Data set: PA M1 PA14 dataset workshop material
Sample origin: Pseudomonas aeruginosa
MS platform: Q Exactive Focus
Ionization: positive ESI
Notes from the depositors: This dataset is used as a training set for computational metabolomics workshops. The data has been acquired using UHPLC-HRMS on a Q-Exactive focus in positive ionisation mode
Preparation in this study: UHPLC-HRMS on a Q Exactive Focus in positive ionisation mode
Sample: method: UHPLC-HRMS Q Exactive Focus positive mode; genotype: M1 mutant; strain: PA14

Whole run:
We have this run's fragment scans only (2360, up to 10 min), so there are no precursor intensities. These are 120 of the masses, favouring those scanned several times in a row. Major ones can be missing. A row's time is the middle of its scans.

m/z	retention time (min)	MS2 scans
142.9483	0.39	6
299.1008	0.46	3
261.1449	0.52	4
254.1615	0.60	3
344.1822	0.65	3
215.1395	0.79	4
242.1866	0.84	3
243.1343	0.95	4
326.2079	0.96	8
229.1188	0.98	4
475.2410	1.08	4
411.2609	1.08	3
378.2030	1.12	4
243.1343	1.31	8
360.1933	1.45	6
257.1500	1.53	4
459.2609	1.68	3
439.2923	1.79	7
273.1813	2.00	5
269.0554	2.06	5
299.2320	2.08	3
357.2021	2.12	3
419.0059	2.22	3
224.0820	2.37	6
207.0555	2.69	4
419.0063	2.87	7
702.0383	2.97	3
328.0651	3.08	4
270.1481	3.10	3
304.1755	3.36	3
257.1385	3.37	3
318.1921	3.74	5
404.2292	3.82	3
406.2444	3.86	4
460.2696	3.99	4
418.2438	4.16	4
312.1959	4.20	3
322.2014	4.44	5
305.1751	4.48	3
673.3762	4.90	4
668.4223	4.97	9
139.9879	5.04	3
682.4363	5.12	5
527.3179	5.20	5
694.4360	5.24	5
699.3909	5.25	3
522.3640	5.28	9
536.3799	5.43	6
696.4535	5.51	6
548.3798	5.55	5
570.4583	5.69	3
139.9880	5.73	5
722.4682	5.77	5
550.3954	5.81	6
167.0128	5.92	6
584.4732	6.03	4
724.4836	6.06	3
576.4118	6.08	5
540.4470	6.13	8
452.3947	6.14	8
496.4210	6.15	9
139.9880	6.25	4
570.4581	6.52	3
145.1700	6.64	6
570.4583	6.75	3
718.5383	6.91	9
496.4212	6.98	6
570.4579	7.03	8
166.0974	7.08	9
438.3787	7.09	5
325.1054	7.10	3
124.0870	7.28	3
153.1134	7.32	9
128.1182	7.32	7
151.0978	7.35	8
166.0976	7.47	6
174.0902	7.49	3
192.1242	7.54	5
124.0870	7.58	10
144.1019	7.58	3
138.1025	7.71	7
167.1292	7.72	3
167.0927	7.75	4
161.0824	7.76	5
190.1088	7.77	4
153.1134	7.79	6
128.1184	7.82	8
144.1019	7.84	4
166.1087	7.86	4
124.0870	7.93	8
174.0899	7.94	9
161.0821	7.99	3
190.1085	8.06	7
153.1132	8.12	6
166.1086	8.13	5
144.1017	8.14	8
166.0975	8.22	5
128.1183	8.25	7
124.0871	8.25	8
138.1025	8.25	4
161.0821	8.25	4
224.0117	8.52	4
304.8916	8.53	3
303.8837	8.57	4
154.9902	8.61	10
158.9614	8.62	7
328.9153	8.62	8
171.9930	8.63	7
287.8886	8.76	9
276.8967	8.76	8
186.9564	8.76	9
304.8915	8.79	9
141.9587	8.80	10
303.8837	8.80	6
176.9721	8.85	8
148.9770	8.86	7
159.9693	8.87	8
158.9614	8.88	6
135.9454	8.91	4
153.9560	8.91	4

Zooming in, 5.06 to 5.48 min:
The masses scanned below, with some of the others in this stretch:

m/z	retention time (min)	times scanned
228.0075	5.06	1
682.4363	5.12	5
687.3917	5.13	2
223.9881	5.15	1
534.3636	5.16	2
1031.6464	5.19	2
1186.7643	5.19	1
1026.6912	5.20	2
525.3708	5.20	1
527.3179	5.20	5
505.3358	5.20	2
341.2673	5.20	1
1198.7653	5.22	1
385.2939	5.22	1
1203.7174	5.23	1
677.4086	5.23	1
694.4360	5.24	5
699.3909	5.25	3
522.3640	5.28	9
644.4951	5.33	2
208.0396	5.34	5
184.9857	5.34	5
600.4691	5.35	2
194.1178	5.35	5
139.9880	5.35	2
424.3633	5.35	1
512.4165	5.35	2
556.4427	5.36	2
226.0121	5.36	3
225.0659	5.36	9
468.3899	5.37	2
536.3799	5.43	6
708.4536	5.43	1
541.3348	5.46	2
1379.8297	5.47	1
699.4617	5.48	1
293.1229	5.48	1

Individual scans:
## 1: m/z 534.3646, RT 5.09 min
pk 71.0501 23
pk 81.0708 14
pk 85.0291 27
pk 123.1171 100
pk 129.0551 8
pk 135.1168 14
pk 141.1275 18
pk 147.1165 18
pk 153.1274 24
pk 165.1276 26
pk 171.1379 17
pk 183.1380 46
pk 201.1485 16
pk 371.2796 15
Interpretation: Likely formula C27H48O9 ([M+NH4]+, ion C27H52NO9+). Estimated probability 0.99. Class: Fatty Acyls.
Annotated peaks: 71.0501: C4H7O+; 81.0708: C6H9+; 85.0291: C4H5O2+; 123.1171: C9H15+; 129.0551: C6H9O3+; 135.1168: C10H15+; 141.1275: C9H17O+; 147.1165: C11H15+; 153.1274: C10H17O+; 165.1276: C11H17O+; 171.1379: C10H19O2+; 183.1380: C11H19O2+; 201.1485: C11H21O3+; 371.2796: C21H39O5+

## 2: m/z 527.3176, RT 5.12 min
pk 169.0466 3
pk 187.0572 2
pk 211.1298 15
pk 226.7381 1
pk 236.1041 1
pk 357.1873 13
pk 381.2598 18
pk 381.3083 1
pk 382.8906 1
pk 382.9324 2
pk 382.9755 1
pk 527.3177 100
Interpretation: Precursor loses C6H10O4 to 381.2598. Ranked ion formulas (unconfirmed): C23H47N2O11+ 0.16.

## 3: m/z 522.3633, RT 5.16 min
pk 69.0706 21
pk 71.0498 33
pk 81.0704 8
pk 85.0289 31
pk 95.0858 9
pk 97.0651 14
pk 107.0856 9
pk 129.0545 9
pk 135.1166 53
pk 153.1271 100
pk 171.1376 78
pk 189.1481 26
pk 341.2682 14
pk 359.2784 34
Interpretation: [M+NH4]+ of C26H48O9: Rha-C10-C10, CCCCCCCC(CC(=O)O)OC(=O)CC(CCCCCCC)OC1OC(C)C(O)C(O)C1O, or an isomer much like it. Estimated probability 0.94. Class: Fatty Acyls.
Annotated peaks: 69.0706: C5H9+; 71.0498: C4H7O+; 81.0704: C6H9+; 85.0289: C4H5O2+; 95.0858: C7H11+; 97.0651: C6H9O+; 107.0856: C8H11+; 129.0545: C6H9O3+; 135.1166: C10H15+; 153.1271: C10H17O+; 171.1376: C10H19O2+; 189.1481: C10H21O3+
Possible structures for C26H48O9 [M+NH4]+ (probability): Rha-C10-C10, CCCCCCCC(CC(=O)O)OC(=O)CC(CCCCCCC)OC1OC(C)C(O)C(O)C1O: 0.48; CCCCCCCCCCCC(CC(=O)OC(CCC)CC(=O)O)OC1OC(C)C(O)C(O)C1O: 0.07; other: 0.45

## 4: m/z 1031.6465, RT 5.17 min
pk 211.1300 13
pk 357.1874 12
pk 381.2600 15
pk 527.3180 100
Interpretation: Ion formula C52H96NaO18+; adduct and structure open. Much of the strong signal is not assigned to this ion.

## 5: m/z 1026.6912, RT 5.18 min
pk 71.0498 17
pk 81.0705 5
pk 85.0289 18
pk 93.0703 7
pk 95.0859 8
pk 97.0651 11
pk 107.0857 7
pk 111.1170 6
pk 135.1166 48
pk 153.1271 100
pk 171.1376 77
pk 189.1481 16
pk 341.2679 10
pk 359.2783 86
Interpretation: Elutes with scan 3, and the two masses fit one molecule, C26H48O9, as [M+NH4]+ there and [2M+NH4]+ here. [2M+NH4]+ of C26H48O9; probably Rha-C10-C10, CCCCCCCC(CC(=O)O)OC(=O)CC(CCCCCCC)OC1OC(C)C(O)C(O)C1O or a near isomer. Estimated probability 0.72. Class: Fatty Acyls. Another ion of the same compound would help confirm this.
Annotated peaks: 71.0498: C4H7O+; 81.0705: C6H9+; 85.0289: C4H5O2+; 93.0703: C7H9+; 95.0859: C7H11+; 97.0651: C6H9O+; 107.0857: C8H11+; 111.1170: C8H15+; 135.1166: C10H15+; 153.1271: C10H17O+; 171.1376: C10H19O2+; 189.1481: C10H21O3+

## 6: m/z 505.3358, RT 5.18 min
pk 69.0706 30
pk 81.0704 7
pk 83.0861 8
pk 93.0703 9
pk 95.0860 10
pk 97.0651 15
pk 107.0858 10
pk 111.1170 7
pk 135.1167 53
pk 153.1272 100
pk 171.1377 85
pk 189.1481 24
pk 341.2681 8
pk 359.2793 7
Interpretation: Elutes with scan 3, and together they fit one molecule, C26H48O9, as [M+NH4]+ there and [M+H]+ here. [M+H]+ of C26H48O9; probably Rha-C10-C10, CCCCCCCC(CC(=O)O)OC(=O)CC(CCCCCCC)OC1OC(C)C(O)C(O)C1O or a near isomer. Estimated probability 0.76. Class: Fatty Acyls.
Annotated peaks: 69.0706: C5H9+; 81.0704: C6H9+; 83.0861: C6H11+; 93.0703: C7H9+; 95.0860: C7H11+; 97.0651: C6H9O+; 107.0858: C8H11+; 111.1170: C8H15+; 135.1167: C10H15+; 153.1272: C10H17O+; 171.1377: C10H19O2+; 189.1481: C10H21O3+; 359.2793: C20H39O5+

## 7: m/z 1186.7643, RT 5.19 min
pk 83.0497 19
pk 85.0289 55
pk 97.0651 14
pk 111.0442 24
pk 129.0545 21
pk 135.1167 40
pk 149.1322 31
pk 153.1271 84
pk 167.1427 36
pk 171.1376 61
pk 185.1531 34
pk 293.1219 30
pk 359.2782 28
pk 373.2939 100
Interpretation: Fragments with one fitting formula: 135.1167 C10H15+, 111.0442 C6H7O2+, 97.0651 C6H9O+, 85.0289 C4H5O2+, 83.0497 C5H7O+.

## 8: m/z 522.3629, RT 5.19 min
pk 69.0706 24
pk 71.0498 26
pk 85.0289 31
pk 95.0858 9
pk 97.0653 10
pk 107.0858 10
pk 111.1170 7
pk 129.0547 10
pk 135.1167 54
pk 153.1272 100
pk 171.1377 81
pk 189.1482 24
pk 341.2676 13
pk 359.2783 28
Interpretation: [M+NH4]+ of C26H48O9: Rha-C10-C10, CCCCCCCC(CC(=O)O)OC(=O)CC(CCCCCCC)OC1OC(C)C(O)C(O)C1O, or an isomer much like it. Estimated probability 0.94. Class: Fatty Acyls.
Annotated peaks: 69.0706: C5H9+; 71.0498: C4H7O+; 85.0289: C4H5O2+; 95.0858: C7H11+; 97.0653: C6H9O+; 107.0858: C8H11+; 111.1170: C8H15+; 129.0547: C6H9O3+; 135.1167: C10H15+; 153.1272: C10H17O+; 171.1377: C10H19O2+; 189.1482: C10H21O3+
Possible structures for C26H48O9 [M+NH4]+ (probability): Rha-C10-C10, CCCCCCCC(CC(=O)O)OC(=O)CC(CCCCCCC)OC1OC(C)C(O)C(O)C1O: 0.48; CCCCCCCCCCCC(CC(=O)OC(CCC)CC(=O)O)OC1OC(C)C(O)C(O)C1O: 0.07; other: 0.45

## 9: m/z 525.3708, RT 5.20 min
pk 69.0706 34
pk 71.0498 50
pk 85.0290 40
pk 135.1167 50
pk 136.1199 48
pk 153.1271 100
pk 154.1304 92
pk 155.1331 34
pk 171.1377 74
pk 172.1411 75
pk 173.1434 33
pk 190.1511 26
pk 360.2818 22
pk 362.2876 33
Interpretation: Fragments with one fitting formula: 135.1167 C10H15+, 85.0290 C4H5O2+, 71.0498 C4H7O+, 69.0706 C5H9+.

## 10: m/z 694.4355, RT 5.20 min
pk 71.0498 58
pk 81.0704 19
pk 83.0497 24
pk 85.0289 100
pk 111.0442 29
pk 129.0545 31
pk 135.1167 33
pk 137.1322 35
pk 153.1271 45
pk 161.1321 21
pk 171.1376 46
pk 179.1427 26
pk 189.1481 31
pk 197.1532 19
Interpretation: Tentatively CCCCCCC=CCC(CC(=O)O)OC(=O)CC(CCCCCCC)OC1OC(C)C(O)C(O)C1OC1OC(C)C(O)C(O)C1O or a related isomer (C34H60O13, [M+NH4]+). Estimated probability 0.52. Class: Fatty Acyls.
Annotated peaks: 71.0498: C4H7O+; 81.0704: C6H9+; 83.0497: C5H7O+; 85.0289: C4H5O2+; 111.0442: C6H7O2+; 129.0545: C6H9O3+; 135.1167: C10H15+; 137.1322: C10H17+; 153.1271: C10H17O+; 161.1321: C12H17+; 171.1376: C10H19O2+; 179.1427: C12H19O+; 189.1481: C10H21O3+
Possible structures for C34H60O13 [M+NH4]+ (probability): CCCCCCC=CCC(CC(=O)O)OC(=O)CC(CCCCCCC)OC1OC(C)C(O)C(O)C1OC1OC(C)C(O)C(O)C1O: 0.17; CCCCCC=CCCC(CC(=O)OC(CCCCCCC)CC(=O)O)OC1OC(C)C(O)C(O)C1OC1OC(C)C(O)C(O)C1O: 0.03; other: 0.80

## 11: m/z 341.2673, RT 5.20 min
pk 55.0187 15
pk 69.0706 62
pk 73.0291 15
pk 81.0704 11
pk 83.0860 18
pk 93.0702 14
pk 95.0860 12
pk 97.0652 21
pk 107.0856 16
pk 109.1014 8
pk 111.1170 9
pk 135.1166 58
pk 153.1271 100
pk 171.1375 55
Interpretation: Ion formula C20H37O4+; adduct and structure open. Estimated probability 1.00.
Annotated peaks: 55.0187: C3H3O+; 69.0706: C5H9+; 73.0291: C3H5O2+; 81.0704: C6H9+; 83.0860: C6H11+; 93.0702: C7H9+; 95.0860: C7H11+; 97.0652: C6H9O+; 107.0856: C8H11+; 109.1014: C8H13+; 111.1170: C8H15+; 135.1166: C10H15+; 153.1271: C10H17O+; 171.1375: C10H19O2+

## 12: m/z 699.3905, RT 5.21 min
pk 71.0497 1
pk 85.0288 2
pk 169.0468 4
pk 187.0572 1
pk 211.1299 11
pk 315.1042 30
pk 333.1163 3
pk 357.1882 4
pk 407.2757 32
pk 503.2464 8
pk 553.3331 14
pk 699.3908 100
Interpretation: Appears at about the same time as scan 10, and the two masses fit one molecule, C34H60O13, as [M+NH4]+ there and [M+Na]+ here. That would make the ion C34H60NaO13+.

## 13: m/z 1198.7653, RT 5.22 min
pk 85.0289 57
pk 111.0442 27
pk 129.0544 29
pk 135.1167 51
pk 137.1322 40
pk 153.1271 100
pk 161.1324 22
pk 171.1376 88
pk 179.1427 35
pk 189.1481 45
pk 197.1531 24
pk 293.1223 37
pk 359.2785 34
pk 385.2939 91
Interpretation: Fragments with one fitting formula: 161.1324 C12H17+, 135.1167 C10H15+, 111.0442 C6H7O2+, 85.0289 C4H5O2+.

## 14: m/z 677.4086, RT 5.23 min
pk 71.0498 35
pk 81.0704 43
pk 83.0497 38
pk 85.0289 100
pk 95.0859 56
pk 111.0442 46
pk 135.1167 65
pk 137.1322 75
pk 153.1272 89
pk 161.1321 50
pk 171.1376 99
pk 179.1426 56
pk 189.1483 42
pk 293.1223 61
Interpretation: Comes out with scan 10, and the two masses fit one molecule, C34H60O13, as [M+NH4]+ there and [M+H]+ here. The ion is then C34H61O13+.
Annotated peaks: 71.0498: C4H7O+; 81.0704: C6H9+; 83.0497: C5H7O+; 85.0289: C4H5O2+; 95.0859: C7H11+; 111.0442: C6H7O2+; 135.1167: C10H15+; 137.1322: C10H17+; 153.1272: C10H17O+; 161.1321: C12H17+; 171.1376: C10H19O2+; 189.1483: C10H21O3+
Possible structures for C34H60O13 [M+H]+ (probability): CCCCCCCC=CC(CC(=O)O)OC(=O)CC(CCCCCCC)OC1OC(C)C(O)C(O)C1OC1OC(C)C(O)C(O)C1O (in silico): 0.10; CCCCCC=CCCC(CC(=O)OC(CCCCCCC)CC(=O)O)OC1OC(C)C(O)C(O)C1OC1OC(C)C(O)C(O)C1O: 0.03; other: 0.87

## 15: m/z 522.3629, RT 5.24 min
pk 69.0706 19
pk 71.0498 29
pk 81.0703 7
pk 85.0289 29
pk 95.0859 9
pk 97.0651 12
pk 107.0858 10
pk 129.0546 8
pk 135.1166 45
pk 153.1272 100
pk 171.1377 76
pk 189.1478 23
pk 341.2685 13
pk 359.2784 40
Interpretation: [M+NH4]+ of C26H48O9: Rha-C10-C10, CCCCCCCC(CC(=O)O)OC(=O)CC(CCCCCCC)OC1OC(C)C(O)C(O)C1O, or an isomer much like it. Estimated probability 0.94. Class: Fatty Acyls.
Annotated peaks: 69.0706: C5H9+; 71.0498: C4H7O+; 81.0703: C6H9+; 85.0289: C4H5O2+; 95.0859: C7H11+; 97.0651: C6H9O+; 107.0858: C8H11+; 129.0546: C6H9O3+; 135.1166: C10H15+; 153.1272: C10H17O+; 171.1377: C10H19O2+; 341.2685: C20H37O4+
Possible structures for C26H48O9 [M+NH4]+ (probability): Rha-C10-C10, CCCCCCCC(CC(=O)O)OC(=O)CC(CCCCCCC)OC1OC(C)C(O)C(O)C1O: 0.48; CCCCCCCCCCCC(CC(=O)OC(CCC)CC(=O)O)OC1OC(C)C(O)C(O)C1O: 0.07; other: 0.45

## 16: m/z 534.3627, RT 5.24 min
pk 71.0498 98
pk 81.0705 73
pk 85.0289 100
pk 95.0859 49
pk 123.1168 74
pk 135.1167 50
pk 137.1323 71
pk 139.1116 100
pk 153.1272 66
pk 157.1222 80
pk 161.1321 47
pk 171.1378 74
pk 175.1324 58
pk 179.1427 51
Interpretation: Likely formula C27H48O9 ([M+NH4]+, ion C27H52NO9+). This scan alone may not settle the call. Estimated probability 0.84.
Annotated peaks: 71.0498: C4H7O+; 81.0705: C6H9+; 85.0289: C4H5O2+; 95.0859: C7H11+; 123.1168: C9H15+; 135.1167: C10H15+; 137.1323: C10H17+; 139.1116: C9H15O+; 153.1272: C10H17O+; 157.1222: C9H17O2+; 161.1321: C12H17+; 171.1378: C10H19O2+; 179.1427: C12H19O+

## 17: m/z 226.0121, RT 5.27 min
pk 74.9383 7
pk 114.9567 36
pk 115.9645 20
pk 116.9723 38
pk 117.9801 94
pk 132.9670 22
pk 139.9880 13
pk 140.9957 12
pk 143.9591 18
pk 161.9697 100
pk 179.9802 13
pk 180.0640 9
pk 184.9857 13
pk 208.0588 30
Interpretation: Reads as inorganic or metal-containing ion. Estimated probability 0.80.

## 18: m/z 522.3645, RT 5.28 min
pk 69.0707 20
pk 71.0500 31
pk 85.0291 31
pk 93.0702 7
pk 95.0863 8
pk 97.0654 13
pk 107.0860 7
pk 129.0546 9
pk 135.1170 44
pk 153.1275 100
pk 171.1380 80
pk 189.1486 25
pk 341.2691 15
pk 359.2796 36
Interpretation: [M+NH4]+ of C26H48O9: Rha-C10-C10, CCCCCCCC(CC(=O)O)OC(=O)CC(CCCCCCC)OC1OC(C)C(O)C(O)C1O, or an isomer much like it. Estimated probability 0.94. Class: Fatty Acyls.
Annotated peaks: 69.0707: C5H9+; 71.0500: C4H7O+; 85.0291: C4H5O2+; 93.0702: C7H9+; 95.0863: C7H11+; 97.0654: C6H9O+; 107.0860: C8H11+; 129.0546: C6H9O3+; 135.1170: C10H15+; 153.1275: C10H17O+; 171.1380: C10H19O2+; 189.1486: C10H21O3+; 341.2691: C20H37O4+; 359.2796: C20H39O5+
Possible structures for C26H48O9 [M+NH4]+ (probability): Rha-C10-C10, CCCCCCCC(CC(=O)O)OC(=O)CC(CCCCCCC)OC1OC(C)C(O)C(O)C1O: 0.48; CCCCCCCCCCCC(CC(=O)OC(CCC)CC(=O)O)OC1OC(C)C(O)C(O)C1O: 0.07; other: 0.45

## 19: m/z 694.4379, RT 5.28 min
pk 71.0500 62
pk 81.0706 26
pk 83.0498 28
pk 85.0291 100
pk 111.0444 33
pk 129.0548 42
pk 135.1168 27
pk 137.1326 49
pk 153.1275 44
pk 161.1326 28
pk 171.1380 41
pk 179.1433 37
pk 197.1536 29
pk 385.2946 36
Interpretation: Tentatively CCCCCCC=CCC(CC(=O)O)OC(=O)CC(CCCCCCC)OC1OC(C)C(O)C(O)C1OC1OC(C)C(O)C(O)C1O or a related isomer (C34H60O13, [M+NH4]+). Estimated probability 0.52. Class: Fatty Acyls.
Annotated peaks: 71.0500: C4H7O+; 81.0706: C6H9+; 83.0498: C5H7O+; 85.0291: C4H5O2+; 111.0444: C6H7O2+; 129.0548: C6H9O3+; 135.1168: C10H15+; 137.1326: C10H17+; 153.1275: C10H17O+; 161.1326: C12H17+; 171.1380: C10H19O2+; 179.1433: C12H19O+; 197.1536: C12H21O2+; 385.2946: C22H41O5+
Possible structures for C34H60O13 [M+NH4]+ (probability): CCCCCCC=CCC(CC(=O)O)OC(=O)CC(CCCCCCC)OC1OC(C)C(O)C(O)C1OC1OC(C)C(O)C(O)C1O: 0.17; CCCCCC=CCCC(CC(=O)OC(CCCCCCC)CC(=O)O)OC1OC(C)C(O)C(O)C1OC1OC(C)C(O)C(O)C1O: 0.03; other: 0.80

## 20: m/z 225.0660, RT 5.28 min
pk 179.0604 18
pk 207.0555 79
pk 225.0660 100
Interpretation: [M+H]+ of C13H8N2O2, probably phenazine-1-carboxylic acid, O=C(O)c1cccc2nc3ccccc3nc12. Estimated probability 0.90. Class: Diazanaphthalenes.
Annotated peaks: 179.0604: C12H7N2+ (CH2O2 lost); 207.0555: C13H7N2O+ (H2O lost); 225.0660: C13H9N2O2+ precursor
Possible structures for C13H8N2O2 [M+H]+ (probability): phenazine-1-carboxylic acid, O=C(O)c1cccc2nc3ccccc3nc12: 0.90; other: 0.10

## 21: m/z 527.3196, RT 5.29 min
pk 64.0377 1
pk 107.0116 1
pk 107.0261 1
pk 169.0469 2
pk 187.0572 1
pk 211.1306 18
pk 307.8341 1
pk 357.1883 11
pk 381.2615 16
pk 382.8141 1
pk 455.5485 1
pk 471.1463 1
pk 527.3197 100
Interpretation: Comes out with scan 3, and together they fit one molecule, C26H48O9, as [M+NH4]+ there and [M+Na]+ here. [M+Na]+ of C26H48O9; probably Rha-C10-C10, CCCCCCCC(CC(=O)O)OC(=O)CC(CCCCCCC)OC1OC(C)C(O)C(O)C1O or a near isomer. Estimated probability 0.79. Class: Fatty Acyls.
Annotated peaks: 107.0116: C4H4NaO2+; 169.0469: C6H10NaO4+; 211.1306: C10H20NaO3+; 357.1883: C16H30NaO7+; 381.2615: C20H38NaO5+; 527.3197: C26H48NaO9+ precursor

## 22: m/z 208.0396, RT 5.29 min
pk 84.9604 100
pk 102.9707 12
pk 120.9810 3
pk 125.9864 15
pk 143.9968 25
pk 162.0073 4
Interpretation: Probably not a sample metabolite as such: calcium adduct ion, CaC7H10N3O2+. Estimated probability 0.80.

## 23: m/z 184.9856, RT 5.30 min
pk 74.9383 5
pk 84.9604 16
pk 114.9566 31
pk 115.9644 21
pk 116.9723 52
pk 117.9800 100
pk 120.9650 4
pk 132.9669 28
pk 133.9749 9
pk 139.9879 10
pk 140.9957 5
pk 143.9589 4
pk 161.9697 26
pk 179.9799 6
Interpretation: Reads as inorganic or metal-containing ion. Estimated probability 0.80.

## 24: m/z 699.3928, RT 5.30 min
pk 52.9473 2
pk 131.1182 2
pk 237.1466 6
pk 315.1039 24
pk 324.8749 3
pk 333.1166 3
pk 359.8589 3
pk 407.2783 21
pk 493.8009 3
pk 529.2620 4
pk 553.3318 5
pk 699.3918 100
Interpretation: Appears at about the same time as scan 10, and the two masses fit one molecule, C34H60O13, as [M+NH4]+ there and [M+Na]+ here. So this ion is probably C34H60NaO13+.

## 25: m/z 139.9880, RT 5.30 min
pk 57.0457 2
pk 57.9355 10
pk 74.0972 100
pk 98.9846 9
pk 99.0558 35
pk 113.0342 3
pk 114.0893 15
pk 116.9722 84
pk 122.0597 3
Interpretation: Reads as inorganic or metal-containing ion. This scan alone may not settle the call. Estimated probability 0.78.

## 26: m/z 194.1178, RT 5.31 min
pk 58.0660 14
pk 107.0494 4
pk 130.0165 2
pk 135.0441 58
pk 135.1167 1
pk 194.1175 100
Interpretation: [M]+ of C11H16NO2; best candidate, uncertain: (4-carboxyphenyl)methyl-trimethylazanium, C[N+](C)(C)Cc1ccc(C(=O)O)cc1. Estimated probability 0.58.
Annotated peaks: 58.0660: C3H8N+; 107.0494: C7H7O+ (C4H9NO lost); 135.0441: C8H7O2+ (C3H9N lost); 194.1175: C11H16NO2+ precursor
Possible structures for C11H16NO2 [M]+ (probability): (4-carboxyphenyl)methyl-trimethylazanium, C[N+](C)(C)Cc1ccc(C(=O)O)cc1: 0.58; (3-carboxyphenyl)methyl-trimethylazanium, C[N+](C)(C)Cc1cccc(C(=O)O)c1: 0.06; other: 0.36

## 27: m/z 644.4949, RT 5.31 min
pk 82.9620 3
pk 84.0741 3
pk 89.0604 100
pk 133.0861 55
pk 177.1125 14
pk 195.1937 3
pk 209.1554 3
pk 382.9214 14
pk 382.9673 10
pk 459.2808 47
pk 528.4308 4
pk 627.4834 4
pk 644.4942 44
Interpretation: Likely formula C32H66O11 ([M+NH4]+, ion C32H70NO11+). Estimated probability 0.87. Class: Organooxygen compounds.
Annotated peaks: 89.0604: C4H9O2+; 133.0861: C6H13O3+; 177.1125: C8H17O4+; 459.2808: C20H43O11+; 644.4942: C32H70NO11+ precursor
Possible structures for C32H66O11 [M+NH4]+ (probability): CCCCCCCCCCCCOCCOCCOCCOCCOCCOCCOCCOCCOCCOCCO: 0.37; CC(C)CC(C)CC(CC(C)C)OCCOCCOCCOCCOCCOCCOCCOCCOCCOCCO: 0.06; CCCCCCCCCCC(C)OCCOCCOCCOCCOCCOCCOCCOCCOCCOCCO (in silico): 0.04; other: 0.53

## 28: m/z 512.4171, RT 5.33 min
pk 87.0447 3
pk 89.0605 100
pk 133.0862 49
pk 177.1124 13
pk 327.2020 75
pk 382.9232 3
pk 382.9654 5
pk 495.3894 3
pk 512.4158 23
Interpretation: Likely formula C26H54O8 ([M+NH4]+, ion C26H58NO8+). Estimated probability 0.96. Class: Organooxygen compounds.
Annotated peaks: 89.0605: C4H9O2+; 133.0862: C6H13O3+; 177.1124: C8H17O4+; 327.2020: C14H31O8+; 512.4158: C26H58NO8+ precursor

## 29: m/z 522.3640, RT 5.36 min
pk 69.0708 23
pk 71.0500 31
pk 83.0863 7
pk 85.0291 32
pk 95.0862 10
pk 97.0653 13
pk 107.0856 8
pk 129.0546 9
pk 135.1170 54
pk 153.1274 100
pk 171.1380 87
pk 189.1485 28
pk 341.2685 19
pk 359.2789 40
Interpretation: [M+NH4]+ of C26H48O9: Rha-C10-C10, CCCCCCCC(CC(=O)O)OC(=O)CC(CCCCCCC)OC1OC(C)C(O)C(O)C1O, or an isomer much like it. Estimated probability 0.94. Class: Fatty Acyls.
Annotated peaks: 69.0708: C5H9+; 71.0500: C4H7O+; 83.0863: C6H11+; 85.0291: C4H5O2+; 95.0862: C7H11+; 97.0653: C6H9O+; 107.0856: C8H11+; 129.0546: C6H9O3+; 135.1170: C10H15+; 153.1274: C10H17O+; 171.1380: C10H19O2+; 189.1485: C10H21O3+; 341.2685: C20H37O4+; 359.2789: C20H39O5+
Possible structures for C26H48O9 [M+NH4]+ (probability): Rha-C10-C10, CCCCCCCC(CC(=O)O)OC(=O)CC(CCCCCCC)OC1OC(C)C(O)C(O)C1O: 0.48; CCCCCCCCCCCC(CC(=O)OC(CCC)CC(=O)O)OC1OC(C)C(O)C(O)C1O: 0.07; other: 0.45

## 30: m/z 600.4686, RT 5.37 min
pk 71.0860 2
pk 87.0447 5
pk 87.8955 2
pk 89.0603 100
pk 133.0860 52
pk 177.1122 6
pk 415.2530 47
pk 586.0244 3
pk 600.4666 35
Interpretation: [M+NH4]+ of C30H62O10; probably Polidocanol, CCCCCCCCCCCCOCCOCCOCCOCCOCCOCCOCCOCCOCCO or a near isomer. Estimated probability 0.85. Class: Organooxygen compounds.
Annotated peaks: 87.0447: C4H7O2+; 89.0603: C4H9O2+; 133.0860: C6H13O3+; 177.1122: C8H17O4+; 600.4666: C30H66NO10+ precursor

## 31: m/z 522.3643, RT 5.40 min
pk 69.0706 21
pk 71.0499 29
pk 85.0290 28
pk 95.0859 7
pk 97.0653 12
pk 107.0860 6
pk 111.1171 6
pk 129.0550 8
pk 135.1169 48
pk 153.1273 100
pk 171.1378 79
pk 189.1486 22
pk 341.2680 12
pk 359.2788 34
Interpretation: [M+NH4]+ of C26H48O9: Rha-C10-C10, CCCCCCCC(CC(=O)O)OC(=O)CC(CCCCCCC)OC1OC(C)C(O)C(O)C1O, or an isomer much like it. Estimated probability 0.94. Class: Fatty Acyls.
Annotated peaks: 69.0706: C5H9+; 71.0499: C4H7O+; 85.0290: C4H5O2+; 95.0859: C7H11+; 97.0653: C6H9O+; 107.0860: C8H11+; 111.1171: C8H15+; 129.0550: C6H9O3+; 135.1169: C10H15+; 153.1273: C10H17O+; 171.1378: C10H19O2+; 189.1486: C10H21O3+; 359.2788: C20H39O5+
Possible structures for C26H48O9 [M+NH4]+ (probability): Rha-C10-C10, CCCCCCCC(CC(=O)O)OC(=O)CC(CCCCCCC)OC1OC(C)C(O)C(O)C1O: 0.48; CCCCCCCCCCCC(CC(=O)OC(CCC)CC(=O)O)OC1OC(C)C(O)C(O)C1O: 0.07; other: 0.45

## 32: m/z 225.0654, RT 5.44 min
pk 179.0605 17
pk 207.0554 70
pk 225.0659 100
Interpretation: [M+H]+ of C13H8N2O2: phenazine-1-carboxylic acid, O=C(O)c1cccc2nc3ccccc3nc12, or an isomer much like it. Estimated probability 0.94. Class: Diazanaphthalenes.
Annotated peaks: 179.0605: C12H7N2+ (CH2O2 lost); 207.0554: C13H7N2O+ (H2O lost); 225.0659: C13H9N2O2+ precursor
Possible structures for C13H8N2O2 [M+H]+ (probability): phenazine-1-carboxylic acid, O=C(O)c1cccc2nc3ccccc3nc12: 0.46; other: 0.54

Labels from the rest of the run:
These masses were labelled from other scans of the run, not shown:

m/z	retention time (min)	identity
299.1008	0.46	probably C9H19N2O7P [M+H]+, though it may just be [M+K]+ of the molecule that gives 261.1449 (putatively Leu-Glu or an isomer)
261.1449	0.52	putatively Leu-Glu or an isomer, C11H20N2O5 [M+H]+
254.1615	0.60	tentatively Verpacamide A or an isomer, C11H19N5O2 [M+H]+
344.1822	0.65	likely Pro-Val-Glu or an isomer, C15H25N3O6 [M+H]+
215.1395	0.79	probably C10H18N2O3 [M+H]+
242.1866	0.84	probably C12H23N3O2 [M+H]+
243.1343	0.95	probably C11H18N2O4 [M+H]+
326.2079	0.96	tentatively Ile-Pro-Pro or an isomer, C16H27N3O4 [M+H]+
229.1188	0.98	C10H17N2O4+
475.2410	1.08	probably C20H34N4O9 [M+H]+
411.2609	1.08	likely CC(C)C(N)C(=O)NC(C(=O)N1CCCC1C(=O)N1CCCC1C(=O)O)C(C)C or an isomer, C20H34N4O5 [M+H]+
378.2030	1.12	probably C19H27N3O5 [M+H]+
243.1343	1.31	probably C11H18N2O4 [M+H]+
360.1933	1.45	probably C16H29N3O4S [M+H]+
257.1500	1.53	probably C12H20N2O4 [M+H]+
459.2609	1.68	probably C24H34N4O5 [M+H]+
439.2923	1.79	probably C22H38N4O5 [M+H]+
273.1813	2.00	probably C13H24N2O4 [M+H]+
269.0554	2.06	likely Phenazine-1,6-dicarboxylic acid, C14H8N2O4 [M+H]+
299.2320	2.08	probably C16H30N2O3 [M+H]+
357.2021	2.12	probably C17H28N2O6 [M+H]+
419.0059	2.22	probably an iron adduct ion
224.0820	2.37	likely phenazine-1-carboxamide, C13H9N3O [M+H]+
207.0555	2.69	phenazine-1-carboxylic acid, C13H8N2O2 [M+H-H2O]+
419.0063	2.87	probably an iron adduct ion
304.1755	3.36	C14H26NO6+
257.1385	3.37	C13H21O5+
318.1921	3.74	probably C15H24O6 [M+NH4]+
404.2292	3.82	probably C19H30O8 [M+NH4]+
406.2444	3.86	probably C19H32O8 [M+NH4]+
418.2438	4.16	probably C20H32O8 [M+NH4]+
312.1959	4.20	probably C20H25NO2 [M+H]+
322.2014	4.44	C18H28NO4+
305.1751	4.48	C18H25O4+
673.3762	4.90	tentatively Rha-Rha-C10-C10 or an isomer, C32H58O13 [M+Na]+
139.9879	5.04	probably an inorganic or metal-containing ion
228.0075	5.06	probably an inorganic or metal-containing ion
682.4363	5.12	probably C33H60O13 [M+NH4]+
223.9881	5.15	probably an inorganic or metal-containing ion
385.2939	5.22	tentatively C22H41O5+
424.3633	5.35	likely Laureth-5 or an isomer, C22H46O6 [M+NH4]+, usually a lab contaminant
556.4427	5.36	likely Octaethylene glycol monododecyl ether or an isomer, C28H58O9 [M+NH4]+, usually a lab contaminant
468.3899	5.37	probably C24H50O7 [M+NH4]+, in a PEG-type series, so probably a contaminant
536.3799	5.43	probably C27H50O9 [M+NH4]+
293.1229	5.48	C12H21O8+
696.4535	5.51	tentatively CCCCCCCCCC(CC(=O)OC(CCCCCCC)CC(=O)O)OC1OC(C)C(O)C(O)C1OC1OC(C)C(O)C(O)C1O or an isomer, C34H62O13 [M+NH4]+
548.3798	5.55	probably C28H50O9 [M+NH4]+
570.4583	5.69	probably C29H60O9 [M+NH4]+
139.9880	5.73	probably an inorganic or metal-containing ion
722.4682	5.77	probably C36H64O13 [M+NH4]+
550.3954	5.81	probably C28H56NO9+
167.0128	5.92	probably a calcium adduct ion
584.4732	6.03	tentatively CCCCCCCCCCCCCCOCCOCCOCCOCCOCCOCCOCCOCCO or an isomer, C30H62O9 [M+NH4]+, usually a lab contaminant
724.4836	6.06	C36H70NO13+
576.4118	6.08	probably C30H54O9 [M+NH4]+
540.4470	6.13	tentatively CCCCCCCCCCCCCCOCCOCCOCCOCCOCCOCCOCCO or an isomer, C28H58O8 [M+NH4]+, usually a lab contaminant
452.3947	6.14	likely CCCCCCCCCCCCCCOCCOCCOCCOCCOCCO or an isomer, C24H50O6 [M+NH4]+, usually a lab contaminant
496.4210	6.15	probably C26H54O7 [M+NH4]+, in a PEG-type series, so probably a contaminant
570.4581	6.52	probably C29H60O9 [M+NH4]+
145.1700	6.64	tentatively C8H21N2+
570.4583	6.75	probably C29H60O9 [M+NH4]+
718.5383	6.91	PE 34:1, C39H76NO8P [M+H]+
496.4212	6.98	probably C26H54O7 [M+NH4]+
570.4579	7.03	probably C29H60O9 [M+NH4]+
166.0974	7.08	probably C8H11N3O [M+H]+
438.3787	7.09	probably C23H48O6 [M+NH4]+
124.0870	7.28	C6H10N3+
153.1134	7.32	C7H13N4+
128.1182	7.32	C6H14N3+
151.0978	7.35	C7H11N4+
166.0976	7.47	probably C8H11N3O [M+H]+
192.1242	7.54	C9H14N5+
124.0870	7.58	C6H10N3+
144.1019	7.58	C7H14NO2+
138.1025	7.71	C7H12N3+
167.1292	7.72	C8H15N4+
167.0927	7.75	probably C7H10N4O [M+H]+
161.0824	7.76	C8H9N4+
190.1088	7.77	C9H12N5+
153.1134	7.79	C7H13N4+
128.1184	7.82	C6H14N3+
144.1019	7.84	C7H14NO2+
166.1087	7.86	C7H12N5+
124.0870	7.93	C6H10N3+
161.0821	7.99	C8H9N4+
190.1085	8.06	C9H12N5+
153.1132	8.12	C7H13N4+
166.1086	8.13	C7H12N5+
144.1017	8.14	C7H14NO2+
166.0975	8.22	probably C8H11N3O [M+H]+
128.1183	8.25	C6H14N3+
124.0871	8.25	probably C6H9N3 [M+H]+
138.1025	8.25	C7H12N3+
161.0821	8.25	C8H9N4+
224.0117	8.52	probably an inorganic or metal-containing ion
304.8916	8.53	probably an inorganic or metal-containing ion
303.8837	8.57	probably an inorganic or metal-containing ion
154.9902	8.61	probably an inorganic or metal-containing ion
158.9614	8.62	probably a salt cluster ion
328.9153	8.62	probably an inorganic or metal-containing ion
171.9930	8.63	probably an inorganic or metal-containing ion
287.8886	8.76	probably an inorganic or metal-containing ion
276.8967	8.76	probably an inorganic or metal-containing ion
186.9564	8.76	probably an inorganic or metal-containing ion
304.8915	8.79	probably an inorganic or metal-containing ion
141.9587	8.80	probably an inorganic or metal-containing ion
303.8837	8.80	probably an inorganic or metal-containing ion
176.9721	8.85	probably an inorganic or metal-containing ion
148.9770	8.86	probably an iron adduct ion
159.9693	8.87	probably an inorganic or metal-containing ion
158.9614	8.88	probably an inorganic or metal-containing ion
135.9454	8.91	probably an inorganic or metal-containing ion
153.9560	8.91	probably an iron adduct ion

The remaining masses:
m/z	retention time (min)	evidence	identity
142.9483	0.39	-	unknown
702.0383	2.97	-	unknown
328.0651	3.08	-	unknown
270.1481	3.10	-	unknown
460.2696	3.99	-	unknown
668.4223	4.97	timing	probably [M+NH4]+ of the molecule that gives 673.3762 (tentatively Rha-Rha-C10-C10 or an isomer)
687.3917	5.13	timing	probably [M+Na]+ of the molecule that gives 682.4363 (C33H60O13)
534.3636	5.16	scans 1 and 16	probably C27H48O9 [M+NH4]+
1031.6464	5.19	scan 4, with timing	probably [2M+Na]+ of the molecule that gives 505.3358 (likely Rha-C10-C10 or an isomer)
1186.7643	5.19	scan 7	unknown
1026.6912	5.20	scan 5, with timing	probably [2M+NH4]+ of the molecule that gives 505.3358 (likely Rha-C10-C10 or an isomer)
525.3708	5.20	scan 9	unknown
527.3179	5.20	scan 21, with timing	probably [M+Na]+ of the molecule that gives 505.3358 (likely Rha-C10-C10 or an isomer)
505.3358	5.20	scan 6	likely Rha-C10-C10 or an isomer, C26H48O9 [M+H]+
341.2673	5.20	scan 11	C20H37O4+
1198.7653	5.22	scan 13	unknown
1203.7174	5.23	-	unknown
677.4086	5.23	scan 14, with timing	probably [M+H]+ of the molecule that gives 694.4360 (C34H60O13)
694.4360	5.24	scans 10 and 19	tentatively CCCCCCC=CCC(CC(=O)O)OC(=O)CC(CCCCCCC)OC1OC(C)C(O)C(O)C1OC1OC(C)C(O)C(O)C1O or an isomer, C34H60O13 [M+NH4]+
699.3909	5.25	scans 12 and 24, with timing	probably [M+Na]+ of the molecule that gives 694.4360 (C34H60O13)
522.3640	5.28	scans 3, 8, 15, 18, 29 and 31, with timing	probably [M+NH4]+ of the molecule that gives 505.3358 (likely Rha-C10-C10 or an isomer)
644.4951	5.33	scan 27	probably C32H66O11 [M+NH4]+, in a PEG-type series, so probably a contaminant
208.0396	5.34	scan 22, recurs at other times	probably a calcium adduct ion (perhaps background, or a peak's tail)
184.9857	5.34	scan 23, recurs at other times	probably an inorganic or metal-containing ion (perhaps background, or a peak's tail)
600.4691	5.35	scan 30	likely Polidocanol or an isomer, C30H62O10 [M+NH4]+, usually a lab contaminant
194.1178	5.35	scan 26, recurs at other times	tentatively (4-carboxyphenyl)methyl-trimethylazanium, C11H16NO2 [M]+, usually a lab contaminant (perhaps background, or a peak's tail)
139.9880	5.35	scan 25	probably an inorganic or metal-containing ion
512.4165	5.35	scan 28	probably C26H54O8 [M+NH4]+, in a PEG-type series, so probably a contaminant
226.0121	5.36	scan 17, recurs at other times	probably an inorganic or metal-containing ion (perhaps background, or a peak's tail)
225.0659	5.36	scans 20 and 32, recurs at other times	likely phenazine-1-carboxylic acid, C13H8N2O2 [M+H]+ (perhaps background, or a peak's tail)
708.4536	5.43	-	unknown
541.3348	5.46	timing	probably [M+Na]+ of the molecule that gives 536.3799 (C27H50O9)
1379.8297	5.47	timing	probably [2M+Na]+ of the molecule that gives 696.4535 (C34H62O13)
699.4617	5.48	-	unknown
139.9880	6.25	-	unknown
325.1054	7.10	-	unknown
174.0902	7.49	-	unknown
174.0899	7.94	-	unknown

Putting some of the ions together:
- At 4.90 min, 2 masses probably come from one molecule, tentatively Rha-Rha-C10-C10 or an isomer (C32H58O13): 673.3762 [M+Na]+ and 668.4223 [M+NH4]+.
- At 5.12 min, 2 masses probably come from one molecule, C33H60O13: 682.4363 [M+NH4]+ and 687.3917 [M+Na]+.
- At 5.20 min, 5 masses probably come from one molecule, likely Rha-C10-C10 or an isomer (C26H48O9): 505.3358 [M+H]+, 527.3179 [M+Na]+, 522.3640 [M+NH4]+, 1031.6464 [2M+Na]+ and 1026.6912 [2M+NH4]+.
- At 5.24 min, 3 masses probably come from one molecule, tentatively CCCCCCC=CCC(CC(=O)O)OC(=O)CC(CCCCCCC)OC1OC(C)C(O)C(O)C1OC1OC(C)C(O)C(O)C1O or an isomer (C34H60O13): 694.4360 [M+NH4]+, 677.4086 [M+H]+ and 699.3909 [M+Na]+.
- At 5.43 min, 2 masses probably come from one molecule, C27H50O9: 536.3799 [M+NH4]+ and 541.3348 [M+Na]+.
- At 5.51 min, 2 masses probably come from one molecule, tentatively CCCCCCCCCC(CC(=O)OC(CCCCCCC)CC(=O)O)OC1OC(C)C(O)C(O)C1OC1OC(C)C(O)C(O)C1O or an isomer (C34H62O13): 696.4535 [M+NH4]+ and 1379.8297 [2M+Na]+.